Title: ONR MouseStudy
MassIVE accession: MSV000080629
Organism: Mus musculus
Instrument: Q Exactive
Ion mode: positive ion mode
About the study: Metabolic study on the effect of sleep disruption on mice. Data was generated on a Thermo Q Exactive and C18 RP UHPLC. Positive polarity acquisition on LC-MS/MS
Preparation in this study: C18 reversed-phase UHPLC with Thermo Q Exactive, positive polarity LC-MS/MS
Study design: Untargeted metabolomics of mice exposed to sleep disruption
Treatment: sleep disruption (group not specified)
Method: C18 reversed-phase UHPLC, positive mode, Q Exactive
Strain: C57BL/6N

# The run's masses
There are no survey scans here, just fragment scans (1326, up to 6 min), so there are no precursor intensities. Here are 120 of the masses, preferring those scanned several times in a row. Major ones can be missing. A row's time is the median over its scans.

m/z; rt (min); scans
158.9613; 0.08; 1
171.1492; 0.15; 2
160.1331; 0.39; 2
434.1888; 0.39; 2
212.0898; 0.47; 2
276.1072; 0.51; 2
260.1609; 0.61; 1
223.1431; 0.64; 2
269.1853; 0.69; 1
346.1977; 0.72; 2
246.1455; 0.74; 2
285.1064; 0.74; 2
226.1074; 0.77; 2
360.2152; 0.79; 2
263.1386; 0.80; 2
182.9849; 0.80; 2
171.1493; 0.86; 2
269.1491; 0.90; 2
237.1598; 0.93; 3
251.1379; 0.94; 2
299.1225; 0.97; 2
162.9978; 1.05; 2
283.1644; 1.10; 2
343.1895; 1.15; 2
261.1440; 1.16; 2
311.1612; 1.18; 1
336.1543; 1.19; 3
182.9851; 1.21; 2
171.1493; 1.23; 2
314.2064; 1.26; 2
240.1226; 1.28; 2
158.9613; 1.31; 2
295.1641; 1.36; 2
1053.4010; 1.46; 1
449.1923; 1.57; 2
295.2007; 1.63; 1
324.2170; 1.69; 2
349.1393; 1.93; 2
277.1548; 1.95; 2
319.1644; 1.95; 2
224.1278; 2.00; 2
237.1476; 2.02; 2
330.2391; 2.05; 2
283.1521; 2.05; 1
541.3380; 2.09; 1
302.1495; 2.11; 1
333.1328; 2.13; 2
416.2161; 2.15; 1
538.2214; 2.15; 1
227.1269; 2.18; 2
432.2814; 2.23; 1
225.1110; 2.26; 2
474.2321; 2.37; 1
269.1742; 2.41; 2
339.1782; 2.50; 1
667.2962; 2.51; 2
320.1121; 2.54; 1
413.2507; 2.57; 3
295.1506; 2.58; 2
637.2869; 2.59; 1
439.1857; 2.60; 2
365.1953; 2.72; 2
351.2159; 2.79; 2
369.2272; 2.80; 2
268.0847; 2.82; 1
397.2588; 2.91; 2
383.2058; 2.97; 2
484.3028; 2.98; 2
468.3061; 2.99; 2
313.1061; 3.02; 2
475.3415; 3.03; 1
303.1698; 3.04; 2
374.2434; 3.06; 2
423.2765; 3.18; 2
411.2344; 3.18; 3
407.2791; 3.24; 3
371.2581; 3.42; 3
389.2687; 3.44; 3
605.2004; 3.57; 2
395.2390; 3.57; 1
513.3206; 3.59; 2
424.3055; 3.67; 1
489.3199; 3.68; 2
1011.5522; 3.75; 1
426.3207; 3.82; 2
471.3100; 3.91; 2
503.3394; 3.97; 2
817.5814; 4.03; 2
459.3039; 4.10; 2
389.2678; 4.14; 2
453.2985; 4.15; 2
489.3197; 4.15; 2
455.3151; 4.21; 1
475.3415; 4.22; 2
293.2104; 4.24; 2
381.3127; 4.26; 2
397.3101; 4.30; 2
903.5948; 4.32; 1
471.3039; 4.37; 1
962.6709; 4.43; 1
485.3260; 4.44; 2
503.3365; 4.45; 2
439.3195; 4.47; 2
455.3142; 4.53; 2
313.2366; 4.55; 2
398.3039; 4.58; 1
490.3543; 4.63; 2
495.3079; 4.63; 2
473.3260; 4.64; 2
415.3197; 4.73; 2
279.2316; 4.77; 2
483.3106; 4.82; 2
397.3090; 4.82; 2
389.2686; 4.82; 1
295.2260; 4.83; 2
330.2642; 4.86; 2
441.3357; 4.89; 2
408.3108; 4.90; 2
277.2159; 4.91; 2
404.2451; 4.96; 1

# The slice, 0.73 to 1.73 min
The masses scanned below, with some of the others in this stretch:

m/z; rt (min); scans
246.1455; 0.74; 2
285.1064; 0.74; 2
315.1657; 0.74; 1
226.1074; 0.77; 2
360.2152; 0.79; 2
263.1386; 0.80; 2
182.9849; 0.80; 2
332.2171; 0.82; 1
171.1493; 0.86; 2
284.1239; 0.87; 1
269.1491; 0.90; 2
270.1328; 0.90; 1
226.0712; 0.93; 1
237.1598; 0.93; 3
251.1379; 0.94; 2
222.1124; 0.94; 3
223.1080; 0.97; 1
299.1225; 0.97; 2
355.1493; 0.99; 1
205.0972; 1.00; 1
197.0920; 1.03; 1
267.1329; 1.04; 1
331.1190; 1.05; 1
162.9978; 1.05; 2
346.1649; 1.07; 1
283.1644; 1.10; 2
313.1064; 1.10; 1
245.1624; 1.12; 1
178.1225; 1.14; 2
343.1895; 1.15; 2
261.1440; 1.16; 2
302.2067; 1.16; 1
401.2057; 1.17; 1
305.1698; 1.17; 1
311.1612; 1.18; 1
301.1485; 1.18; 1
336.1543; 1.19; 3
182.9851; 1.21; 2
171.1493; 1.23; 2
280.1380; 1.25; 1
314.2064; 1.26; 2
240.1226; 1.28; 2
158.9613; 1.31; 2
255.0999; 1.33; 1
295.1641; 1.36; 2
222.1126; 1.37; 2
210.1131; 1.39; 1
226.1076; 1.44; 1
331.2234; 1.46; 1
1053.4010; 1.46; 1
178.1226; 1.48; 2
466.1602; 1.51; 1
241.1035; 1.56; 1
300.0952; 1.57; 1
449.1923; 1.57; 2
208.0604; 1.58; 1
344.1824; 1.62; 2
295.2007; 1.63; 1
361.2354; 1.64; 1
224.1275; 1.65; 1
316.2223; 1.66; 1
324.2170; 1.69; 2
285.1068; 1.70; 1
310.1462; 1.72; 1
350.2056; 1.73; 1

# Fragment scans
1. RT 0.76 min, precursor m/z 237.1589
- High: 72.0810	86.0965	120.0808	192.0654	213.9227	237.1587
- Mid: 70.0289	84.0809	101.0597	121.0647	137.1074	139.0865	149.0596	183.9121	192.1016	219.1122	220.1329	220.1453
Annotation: The ion is C13H21N2O2+. (p = 0.99).
Ranked candidates for C13H20N2O2 [M+H]+: 35% N-(4-aminobutyl)-3-(2-hydroxyphenyl)propanamide, NCCCCNC(=O)CCc1ccccc1O; 10% N-(4-aminobutyl)-3-(4-hydroxyphenyl)propanimidic acid, NCCCCNC(=O)CCc1ccc(O)cc1; 55% not listed
Assigned peaks: 237.1587 = C13H21N2O2+ precursor; 220.1329 = C13H18NO2+ (loss of NH3); 192.1016 = C11H14NO2+ (loss of C2H7N); 149.0596 = C9H9O2+ (loss of C4H12N2); 139.0865 = C7H11N2O+ (loss of C6H10O); 137.1074 = C8H13N2+; 121.0647 = C8H9O+; 120.0808 = C8H10N+; 101.0597 = C5H9O2+; 86.0965 = C5H12N+; 84.0809 = C5H10N+; 72.0810 = C4H10N+; 70.0289 = C3H4NO+

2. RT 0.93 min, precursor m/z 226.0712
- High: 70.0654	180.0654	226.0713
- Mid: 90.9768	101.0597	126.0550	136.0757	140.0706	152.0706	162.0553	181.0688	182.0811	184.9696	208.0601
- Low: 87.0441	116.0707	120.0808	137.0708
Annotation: Likely formula C10H11NO5 ([M+H]+, ion C10H12NO5+). (p = 0.76).
Assigned peaks: 226.0713 = C10H12NO5+ precursor; 208.0601 = C10H10NO4+ (loss of H2O); 182.0811 = C9H12NO3+ (loss of CO2); 180.0654 = C9H10NO3+ (loss of CH2O2); 162.0553 = C9H8NO2+ (loss of CH2O2 + H2O); 152.0706 = C8H10NO2+ (loss of C2H2O3); 140.0706 = C7H10NO2+ (loss of C3H2O3); 136.0757 = C8H10NO+ (loss of C2H2O4); 126.0550 = C6H8NO2+; 120.0808 = C8H10N+; 101.0597 = C5H9O2+; 87.0441 = C4H7O2+; 70.0654 = C4H8N+

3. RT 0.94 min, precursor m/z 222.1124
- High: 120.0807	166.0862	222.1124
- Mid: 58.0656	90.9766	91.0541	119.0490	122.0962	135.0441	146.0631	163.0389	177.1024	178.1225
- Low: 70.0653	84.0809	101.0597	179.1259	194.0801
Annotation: The ion is C12H16NO3+. (p = 1.00).
Assigned peaks: 222.1124 = C12H16NO3+ precursor; 178.1225 = C11H16NO+ (loss of CO2); 166.0862 = C9H12NO2+ (loss of C3H4O); 163.0389 = C9H7O3+ (loss of C3H9N); 135.0441 = C8H7O2+ (loss of C4H9NO); 122.0962 = C8H12N+; 120.0807 = C8H10N+; 119.0490 = C8H7O+; 101.0597 = C5H9O2+; 91.0541 = C7H7+; 84.0809 = C5H10N+; 70.0653 = C4H8N+; 58.0656 = C3H8N+

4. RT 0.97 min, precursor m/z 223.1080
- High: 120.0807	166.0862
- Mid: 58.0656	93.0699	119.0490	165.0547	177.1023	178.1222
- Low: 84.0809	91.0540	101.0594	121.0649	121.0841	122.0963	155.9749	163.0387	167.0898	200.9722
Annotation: Likely formula C11H14N2O3 ([M+H]+, ion C11H15N2O3+). (p = 0.76).
Ranked candidates for C11H14N2O3 [M+H]+: 10% Glycyl-phenylalanine, NCC(=O)NC(Cc1ccccc1)C(=O)O; 90% not listed
Assigned peaks: 177.1023 = C10H13N2O+ (loss of CH2O2); 166.0862 = C9H12NO2+ (loss of C2H3NO); 165.0547 = C9H9O3+ (loss of C2H6N2); 163.0387 = C9H7O3+ (loss of C2H8N2); 122.0963 = C8H12N+; 121.0649 = C8H9O+; 120.0807 = C8H10N+; 119.0490 = C8H7O+; 101.0594 = C5H9O2+; 93.0699 = C7H9+; 91.0540 = C7H7+; 84.0809 = C5H10N+; 58.0656 = C3H8N+

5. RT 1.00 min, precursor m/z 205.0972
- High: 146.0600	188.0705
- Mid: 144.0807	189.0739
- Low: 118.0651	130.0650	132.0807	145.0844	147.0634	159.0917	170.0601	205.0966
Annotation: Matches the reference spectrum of Tryptophan. Formula C11H12N2O2, ion [M+H]+, structure NC(Cc1c[nH]c2ccccc12)C(=O)O. Alternative with the same formula: O=C(O)CNCc1c[nH]c2ccccc12. (Organoheterocyclic compounds > Indoles and derivatives).
Assigned peaks: 205.0966 = C11H13N2O2+ precursor; 188.0705 = C11H10NO2+ (loss of NH3); 170.0601 = C11H8NO+ (loss of H2O + NH3); 159.0917 = C10H11N2+ (loss of CH2O2); 146.0600 = C9H8NO+ (loss of C2H5NO); 144.0807 = C10H10N+ (loss of CH3NO2); 132.0807 = C9H10N+ (loss of C2H3NO2); 130.0650 = C9H8N+ (loss of C2H5NO2); 118.0651 = C8H8N+ (loss of C3H5NO2)

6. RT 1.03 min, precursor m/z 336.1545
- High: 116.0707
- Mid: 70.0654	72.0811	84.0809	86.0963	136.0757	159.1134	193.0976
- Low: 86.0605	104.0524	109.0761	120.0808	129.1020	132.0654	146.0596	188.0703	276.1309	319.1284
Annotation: Likely formula C16H21N3O5 ([M+H]+, ion C16H22N3O5+). (p = 0.81). Class: Carboxylic acids and derivatives.
Ranked candidates for C16H21N3O5 [M+H]+: 14% Gly-Tyr-Pro, NCC(=O)NC(Cc1ccc(O)cc1)C(=O)N1CCCC1C(=O)O; 86% not listed
Assigned peaks: 319.1284 = C16H19N2O5+ (loss of NH3); 193.0976 = C10H13N2O2+; 188.0703 = C11H10NO2+; 159.1134 = C7H15N2O2+; 146.0596 = C9H8NO+; 136.0757 = C8H10NO+; 132.0654 = C5H10NO3+; 129.1020 = C6H13N2O+; 120.0808 = C8H10N+; 116.0707 = C5H10NO2+; 109.0761 = C6H9N2+; 86.0963 = C5H12N+; 86.0605 = C4H8NO+; 84.0809 = C5H10N+; 72.0811 = C4H10N+; 70.0654 = C4H8N+

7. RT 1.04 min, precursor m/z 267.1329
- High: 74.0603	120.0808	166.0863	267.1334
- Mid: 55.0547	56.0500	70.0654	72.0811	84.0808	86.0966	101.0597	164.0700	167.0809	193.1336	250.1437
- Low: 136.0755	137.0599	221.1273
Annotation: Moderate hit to H-Thr-Phe-OH, CC(O)C(N)C(=O)NC(Cc1ccccc1)C(=O)O; C13H18N2O4 as [M+H]+. The formula is firmer than the structure. Compound class: Organic acids and derivatives > Carboxylic acids and derivatives.
Assigned peaks: 267.1334 = C13H19N2O4+ precursor; 221.1273 = C12H17N2O2+ (loss of CH2O2); 166.0863 = C9H12NO2+; 137.0599 = C8H9O2+; 136.0755 = C8H10NO+; 120.0808 = C8H10N+; 86.0966 = C5H12N+; 84.0808 = C5H10N+; 74.0603 = C3H8NO+; 72.0811 = C4H10N+; 70.0654 = C4H8N+; 56.0500 = C3H6N+

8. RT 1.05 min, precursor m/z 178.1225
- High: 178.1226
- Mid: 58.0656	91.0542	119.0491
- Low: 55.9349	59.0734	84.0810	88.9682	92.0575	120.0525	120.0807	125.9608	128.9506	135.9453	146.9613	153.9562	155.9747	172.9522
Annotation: The ion is C11H16NO+. (p = 1.00). Class: Benzene and substituted derivatives.
Ranked candidates for C11H16NO [M]+: 34% (3-formylphenyl)methyl-trimethylazanium, C[N+](C)(C)Cc1cccc(C=O)c1; 27% (2-formylphenyl)methyl-trimethylazanium, C[N+](C)(C)Cc1ccccc1C=O; 16% trimethyl(phenacyl)azanium, C[N+](C)(C)CC(=O)c1ccccc1; 4% (4-formylphenyl)methyl-trimethylazanium, C[N+](C)(C)Cc1ccc(C=O)cc1; 19% not listed
Assigned peaks: 178.1226 = C11H16NO+ precursor; 119.0491 = C8H7O+ (loss of C3H9N); 91.0542 = C7H7+ (loss of C4H9NO); 58.0656 = C3H8N+

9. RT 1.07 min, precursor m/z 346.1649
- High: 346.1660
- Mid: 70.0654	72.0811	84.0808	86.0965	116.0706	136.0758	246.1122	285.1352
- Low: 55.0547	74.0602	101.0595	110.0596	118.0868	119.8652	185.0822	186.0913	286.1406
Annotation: Level 4: C19H24NO5+.
Assigned peaks: 346.1660 = C19H24NO5+ precursor; 285.1352 = C17H19NO3+•; 246.1122 = C14H16NO3+; 186.0913 = C12H12NO+; 136.0758 = C8H10NO+; 118.0868 = C5H12NO2+; 116.0706 = C5H10NO2+; 110.0596 = C6H8NO+; 101.0595 = C5H9O2+; 86.0965 = C5H12N+; 84.0808 = C5H10N+; 74.0602 = C3H8NO+; 72.0811 = C4H10N+; 70.0654 = C4H8N+; 55.0547 = C4H7+

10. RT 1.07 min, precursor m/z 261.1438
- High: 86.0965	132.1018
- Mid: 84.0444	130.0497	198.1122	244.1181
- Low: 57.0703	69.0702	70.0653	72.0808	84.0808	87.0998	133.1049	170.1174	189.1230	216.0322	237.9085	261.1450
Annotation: Level 3: C11H20N2O5 | [M+H]+ | gamma-Glutamylleucine or isomer | CC(C)CC(NC(=O)CCC(N)C(=O)O)C(=O)O. (Organic acids and derivatives > Carboxylic acids and derivatives).
Assigned peaks: 261.1450 = C11H21N2O5+ precursor; 244.1181 = C11H18NO5+ (loss of NH3); 198.1122 = C10H16NO3+ (loss of CH5NO2); 170.1174 = C9H16NO2+ (loss of C2H5NO3); 132.1018 = C6H14NO2+; 130.0497 = C5H8NO3+; 86.0965 = C5H12N+; 84.0444 = C4H6NO+

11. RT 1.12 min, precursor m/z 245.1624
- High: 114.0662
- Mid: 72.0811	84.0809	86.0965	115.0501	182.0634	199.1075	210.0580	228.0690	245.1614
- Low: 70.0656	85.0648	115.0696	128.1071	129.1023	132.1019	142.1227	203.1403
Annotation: Likely formula C10H20N4O3 ([M+H]+, ion C10H21N4O3+). (p = 0.97). Class: Carboxylic acids and derivatives.
Ranked candidates for C10H20N4O3 [M+H]+: 16% CCC(C)C(NC(=O)CN(C)C(=N)N)C(=O)O; 11% CC(C)CC(NC(=O)CN(C)C(=N)N)C(=O)O; 73% not listed
Assigned peaks: 245.1614 = C10H21N4O3+ precursor; 199.1075 = C9H15N2O3+ (loss of CH6N2); 132.1019 = C6H14NO2+; 129.1023 = C6H13N2O+; 128.1071 = C7H14NO+; 115.0501 = C4H7N2O2+; 114.0662 = C4H8N3O+; 86.0965 = C5H12N+; 85.0648 = C5H9O+; 84.0809 = C5H10N+; 72.0811 = C4H10N+; 70.0656 = C4H8N+

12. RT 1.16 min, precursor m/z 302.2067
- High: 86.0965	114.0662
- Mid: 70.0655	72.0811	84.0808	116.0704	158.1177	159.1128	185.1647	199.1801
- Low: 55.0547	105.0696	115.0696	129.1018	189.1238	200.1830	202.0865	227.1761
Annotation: Likely formula C14H27N3O4 ([M+H]+, ion C14H28N3O4+). (p = 0.90).
Assigned peaks: 227.1761 = C12H23N2O2+ (loss of C2H5NO2); 199.1801 = C11H23N2O+; 189.1238 = C8H17N2O3+; 185.1647 = C10H21N2O+; 159.1128 = C7H15N2O2+; 158.1177 = C8H16NO2+; 129.1018 = C6H13N2O+; 114.0662 = C4H8N3O+; 105.0696 = C8H9+; 86.0965 = C5H12N+; 84.0808 = C5H10N+; 72.0811 = C4H10N+; 70.0655 = C4H8N+

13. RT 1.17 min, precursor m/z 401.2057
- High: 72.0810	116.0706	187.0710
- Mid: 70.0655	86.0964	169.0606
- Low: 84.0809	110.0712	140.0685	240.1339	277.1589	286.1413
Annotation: Likely formula C17H28N4O7 ([M+H]+, ion C17H29N4O7+). (p = 0.98).
Ranked candidates for C17H28N4O7 [M+H]+: 19% CC(C)C(NC(=O)CNC(=O)C(N)CCC(=O)O)C(=O)N1CCCC1C(=O)O (in silico); 81% not listed
Assigned peaks: 240.1339 = C11H18N3O3+; 187.0710 = C7H11N2O4+; 169.0606 = C7H9N2O3+; 116.0706 = C5H10NO2+; 110.0712 = C5H8N3+; 86.0964 = C5H12N+; 84.0809 = C5H10N+; 72.0810 = C4H10N+; 70.0655 = C4H8N+

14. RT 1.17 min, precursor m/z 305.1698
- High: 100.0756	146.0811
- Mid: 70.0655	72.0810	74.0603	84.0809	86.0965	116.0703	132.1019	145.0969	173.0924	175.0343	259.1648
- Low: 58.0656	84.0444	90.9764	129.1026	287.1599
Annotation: Likely formula C13H24N2O6 ([M+H]+, ion C13H25N2O6+). (p = 0.97). Class: Carboxylic acids and derivatives.
Ranked candidates for C13H24N2O6 [M+H]+: 5% CCC(C)C(NC(=O)C(NC(C)C(=O)O)C(C)O)C(=O)O (in silico); 5% CCC(C)C(NC(=O)C(C)NC(C(=O)O)C(C)O)C(=O)O (in silico); 90% not listed
Assigned peaks: 287.1599 = C13H23N2O5+ (loss of H2O); 259.1648 = C12H23N2O4+ (loss of CH2O2); 175.0343 = C5H7N2O5+; 173.0924 = C7H13N2O3+; 146.0811 = C6H12NO3+; 145.0969 = C6H13N2O2+; 132.1019 = C6H14NO2+; 129.1026 = C6H13N2O+; 116.0703 = C5H10NO2+; 100.0756 = C5H10NO+; 86.0965 = C5H12N+; 84.0809 = C5H10N+; 84.0444 = C4H6NO+; 74.0603 = C3H8NO+; 72.0810 = C4H10N+; 70.0655 = C4H8N+; 58.0656 = C3H8N+

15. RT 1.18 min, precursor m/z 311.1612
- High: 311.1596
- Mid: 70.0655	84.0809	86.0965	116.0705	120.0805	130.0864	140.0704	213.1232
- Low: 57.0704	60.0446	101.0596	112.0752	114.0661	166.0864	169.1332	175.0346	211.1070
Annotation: Best ion formula, uncertain: C15H23N2O5+. (p = 0.86).
Assigned peaks: 311.1596 = C15H23N2O5+ precursor; 213.1232 = C10H17N2O3+ (loss of C5H6O2); 211.1070 = C10H15N2O3+; 175.0346 = C5H7N2O5+; 169.1332 = C9H17N2O+; 166.0864 = C9H12NO2+; 140.0704 = C7H10NO2+; 130.0864 = C6H12NO2+; 120.0805 = C8H10N+; 116.0705 = C5H10NO2+; 112.0752 = C6H10NO+; 101.0596 = C5H9O2+; 86.0965 = C5H12N+; 84.0809 = C5H10N+; 70.0655 = C4H8N+; 60.0446 = C2H6NO+; 57.0704 = C4H9+

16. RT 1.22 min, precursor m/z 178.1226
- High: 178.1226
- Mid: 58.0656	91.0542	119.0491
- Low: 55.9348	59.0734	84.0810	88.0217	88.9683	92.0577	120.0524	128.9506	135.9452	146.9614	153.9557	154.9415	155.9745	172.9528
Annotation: The ion is C11H16NO+. (p = 1.00). Class: Benzene and substituted derivatives.
Ranked candidates for C11H16NO [M]+: 34% (3-formylphenyl)methyl-trimethylazanium, C[N+](C)(C)Cc1cccc(C=O)c1; 27% (2-formylphenyl)methyl-trimethylazanium, C[N+](C)(C)Cc1ccccc1C=O; 16% trimethyl(phenacyl)azanium, C[N+](C)(C)CC(=O)c1ccccc1; 4% (4-formylphenyl)methyl-trimethylazanium, C[N+](C)(C)Cc1ccc(C=O)cc1; 19% not listed
Assigned peaks: 178.1226 = C11H16NO+ precursor; 119.0491 = C8H7O+ (loss of C3H9N); 91.0542 = C7H7+ (loss of C4H9NO); 58.0656 = C3H8N+

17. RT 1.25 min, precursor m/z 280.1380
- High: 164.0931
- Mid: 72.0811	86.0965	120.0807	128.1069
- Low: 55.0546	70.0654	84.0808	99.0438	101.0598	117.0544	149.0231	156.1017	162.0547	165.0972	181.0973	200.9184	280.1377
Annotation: The ion is C11H22NO7+. A better scan would help confirm this.

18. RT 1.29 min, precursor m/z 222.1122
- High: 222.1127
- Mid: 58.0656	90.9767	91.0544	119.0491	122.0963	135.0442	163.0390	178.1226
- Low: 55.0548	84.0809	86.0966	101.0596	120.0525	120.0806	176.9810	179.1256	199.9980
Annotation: The ion is C12H16NO3+. (p = 1.00).
Ranked candidates for C12H16NO3 [M]+: 9% C[N+](C)(C)CC(=O)c1ccc(C(=O)O)cc1 (in silico); 7% C[N+](C)(C)C(C(=O)O)C(=O)c1ccccc1 (in silico); 84% not listed
Assigned peaks: 222.1127 = C12H16NO3+ precursor; 178.1226 = C11H16NO+ (loss of CO2); 163.0390 = C9H7O3+ (loss of C3H9N); 135.0442 = C8H7O2+ (loss of C4H9NO); 122.0963 = C8H12N+; 120.0806 = C8H10N+; 119.0491 = C8H7O+; 101.0596 = C5H9O2+; 91.0544 = C7H7+; 86.0966 = C5H12N+; 84.0809 = C5H10N+; 58.0656 = C3H8N+; 55.0548 = C4H7+

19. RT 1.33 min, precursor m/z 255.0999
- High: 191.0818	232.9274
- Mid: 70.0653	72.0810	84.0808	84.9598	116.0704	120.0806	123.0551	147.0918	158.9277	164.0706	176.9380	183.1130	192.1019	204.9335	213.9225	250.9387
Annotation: Low-mass fragments fit 147.0918 C9H11N2+, 120.0806 C8H10N+, 116.0704 C5H10NO2+, 84.0808 C5H10N+, 72.0810 C4H10N+, 70.0653 C4H8N+. Commonly read as 120.0806 (phenylalanine immonium), 84.0808 (lysine or pipecolate immonium), 70.0653 (proline immonium), though other structures fit. No formula scored well. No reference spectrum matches.

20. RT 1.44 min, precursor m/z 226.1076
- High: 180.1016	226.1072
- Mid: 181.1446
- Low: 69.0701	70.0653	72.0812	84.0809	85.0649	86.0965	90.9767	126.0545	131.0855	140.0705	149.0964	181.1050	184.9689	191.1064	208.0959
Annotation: Likely formula C11H15NO4 ([M+H]+, ion C11H16NO4+). (p = 0.95).
Assigned peaks: 226.1072 = C11H16NO4+ precursor; 208.0959 = C11H14NO3+ (loss of H2O); 180.1016 = C10H14NO2+ (loss of CH2O2); 149.0964 = C10H13O+ (loss of CH3NO3); 140.0705 = C7H10NO2+ (loss of C4H6O2); 131.0855 = C10H11+ (loss of CH5NO4); 126.0545 = C6H8NO2+; 86.0965 = C5H12N+; 85.0649 = C5H9O+; 84.0809 = C5H10N+; 72.0812 = C4H10N+; 70.0653 = C4H8N+; 69.0701 = C5H9+

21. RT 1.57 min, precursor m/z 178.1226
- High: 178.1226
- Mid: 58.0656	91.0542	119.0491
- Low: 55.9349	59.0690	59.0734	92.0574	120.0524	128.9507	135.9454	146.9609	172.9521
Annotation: The ion is C11H16NO+. (p = 1.00). Class: Benzene and substituted derivatives.
Ranked candidates for C11H16NO [M]+: 34% (3-formylphenyl)methyl-trimethylazanium, C[N+](C)(C)Cc1cccc(C=O)c1; 27% (2-formylphenyl)methyl-trimethylazanium, C[N+](C)(C)Cc1ccccc1C=O; 16% trimethyl(phenacyl)azanium, C[N+](C)(C)CC(=O)c1ccccc1; 4% (4-formylphenyl)methyl-trimethylazanium, C[N+](C)(C)Cc1ccc(C=O)cc1; 19% not listed
Assigned peaks: 178.1226 = C11H16NO+ precursor; 119.0491 = C8H7O+ (loss of C3H9N); 91.0542 = C7H7+ (loss of C4H9NO); 58.0656 = C3H8N+

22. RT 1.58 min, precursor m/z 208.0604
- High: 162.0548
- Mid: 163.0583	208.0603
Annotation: Likely formula C10H9NO4 ([M+H]+, ion C10H10NO4+). (p = 0.94).
Assigned peaks: 208.0603 = C10H10NO4+ precursor; 162.0548 = C9H8NO2+ (loss of CH2O2)

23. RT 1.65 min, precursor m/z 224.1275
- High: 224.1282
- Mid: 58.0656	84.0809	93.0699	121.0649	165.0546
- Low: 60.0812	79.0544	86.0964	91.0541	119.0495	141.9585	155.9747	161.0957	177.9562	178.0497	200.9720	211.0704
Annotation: The ion is C12H18NO3+. (p = 1.00).
Assigned peaks: 224.1282 = C12H18NO3+ precursor; 165.0546 = C9H9O3+ (loss of C3H9N); 161.0957 = C11H13O+ (loss of CH5NO2); 121.0649 = C8H9O+; 119.0495 = C8H7O+; 93.0699 = C7H9+; 91.0541 = C7H7+; 86.0964 = C5H12N+; 84.0809 = C5H10N+; 79.0544 = C6H7+; 60.0812 = C3H10N+; 58.0656 = C3H8N+

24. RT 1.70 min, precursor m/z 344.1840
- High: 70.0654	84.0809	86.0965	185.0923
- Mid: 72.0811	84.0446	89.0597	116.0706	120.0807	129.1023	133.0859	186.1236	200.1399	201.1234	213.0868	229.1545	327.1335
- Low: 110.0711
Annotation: Low-mass fragments fit 133.0859 C6H13O3+, 129.1023 C6H13N2O+, 120.0807 C8H10N+, 116.0706 C5H10NO2+, 110.0711 C5H8N3+, 89.0597 C4H9O2+, 86.0965 C5H12N+, 84.0809 C5H10N+, 84.0446 C4H6NO+, 72.0811 C4H10N+, 70.0654 C4H8N+. Commonly read as 89.0597 (polyethylene glycol unit), 86.0965 (leucine or isoleucine immonium), 84.0809 (lysine or pipecolate immonium), though other structures fit. No formula scored well. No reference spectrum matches.

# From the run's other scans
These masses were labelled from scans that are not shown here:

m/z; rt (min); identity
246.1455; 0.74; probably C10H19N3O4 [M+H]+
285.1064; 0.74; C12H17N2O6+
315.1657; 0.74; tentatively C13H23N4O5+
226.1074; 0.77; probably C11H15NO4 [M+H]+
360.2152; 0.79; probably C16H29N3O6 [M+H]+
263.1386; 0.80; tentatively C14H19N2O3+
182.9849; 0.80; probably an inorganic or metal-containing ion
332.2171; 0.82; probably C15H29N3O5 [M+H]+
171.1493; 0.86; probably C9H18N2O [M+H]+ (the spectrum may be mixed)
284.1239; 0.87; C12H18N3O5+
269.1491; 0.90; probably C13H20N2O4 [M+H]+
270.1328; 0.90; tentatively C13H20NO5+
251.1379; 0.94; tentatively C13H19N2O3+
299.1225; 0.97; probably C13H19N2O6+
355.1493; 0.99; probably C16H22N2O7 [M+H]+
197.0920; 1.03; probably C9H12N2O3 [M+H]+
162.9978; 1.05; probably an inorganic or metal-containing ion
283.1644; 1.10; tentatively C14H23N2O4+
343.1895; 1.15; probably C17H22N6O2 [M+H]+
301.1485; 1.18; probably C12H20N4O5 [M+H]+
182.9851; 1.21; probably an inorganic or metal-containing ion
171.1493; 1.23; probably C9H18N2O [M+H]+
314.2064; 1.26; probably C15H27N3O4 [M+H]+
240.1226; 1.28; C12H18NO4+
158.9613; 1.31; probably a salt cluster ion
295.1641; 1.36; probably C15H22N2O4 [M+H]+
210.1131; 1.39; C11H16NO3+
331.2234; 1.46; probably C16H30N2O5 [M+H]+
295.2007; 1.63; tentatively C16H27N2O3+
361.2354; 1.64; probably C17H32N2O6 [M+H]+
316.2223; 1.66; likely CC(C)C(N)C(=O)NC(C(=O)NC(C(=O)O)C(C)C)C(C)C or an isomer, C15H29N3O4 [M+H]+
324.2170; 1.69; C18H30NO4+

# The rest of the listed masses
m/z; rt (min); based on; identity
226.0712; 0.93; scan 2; probably C10H11NO5 [M+H]+
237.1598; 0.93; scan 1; C13H21N2O2+
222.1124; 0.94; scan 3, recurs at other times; C12H16NO3+ (perhaps background, or a peak's tail)
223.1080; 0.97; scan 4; probably C11H14N2O3 [M+H]+
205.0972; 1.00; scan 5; putatively Tryptophan or an isomer, C11H12N2O2 [M+H]+
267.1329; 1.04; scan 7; tentatively H-Thr-Phe-OH or an isomer, C13H18N2O4 [M+H]+
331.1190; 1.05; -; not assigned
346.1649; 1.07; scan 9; C19H24NO5+
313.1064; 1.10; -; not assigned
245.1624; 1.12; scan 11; probably C10H20N4O3 [M+H]+
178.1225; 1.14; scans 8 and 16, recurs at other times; C11H16NO+ (perhaps background, or a peak's tail)
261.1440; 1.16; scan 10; tentatively gamma-Glutamylleucine or an isomer, C11H20N2O5 [M+H]+
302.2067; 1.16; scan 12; probably C14H27N3O4 [M+H]+
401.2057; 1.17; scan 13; probably C17H28N4O7 [M+H]+
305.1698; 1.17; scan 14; probably C13H24N2O6 [M+H]+
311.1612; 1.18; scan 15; tentatively C15H23N2O5+
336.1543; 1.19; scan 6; probably C16H21N3O5 [M+H]+
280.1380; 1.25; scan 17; probably C11H22NO7+
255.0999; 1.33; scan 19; not assigned
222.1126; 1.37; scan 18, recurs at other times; C12H16NO3+ (perhaps background, or a peak's tail)
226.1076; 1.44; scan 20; probably C11H15NO4 [M+H]+
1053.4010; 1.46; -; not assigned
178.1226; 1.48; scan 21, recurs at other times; C11H16NO+ (perhaps background, or a peak's tail)
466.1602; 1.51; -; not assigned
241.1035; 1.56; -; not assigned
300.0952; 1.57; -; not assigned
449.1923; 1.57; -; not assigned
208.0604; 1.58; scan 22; probably C10H9NO4 [M+H]+
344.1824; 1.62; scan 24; not assigned
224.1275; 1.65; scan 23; C12H18NO3+
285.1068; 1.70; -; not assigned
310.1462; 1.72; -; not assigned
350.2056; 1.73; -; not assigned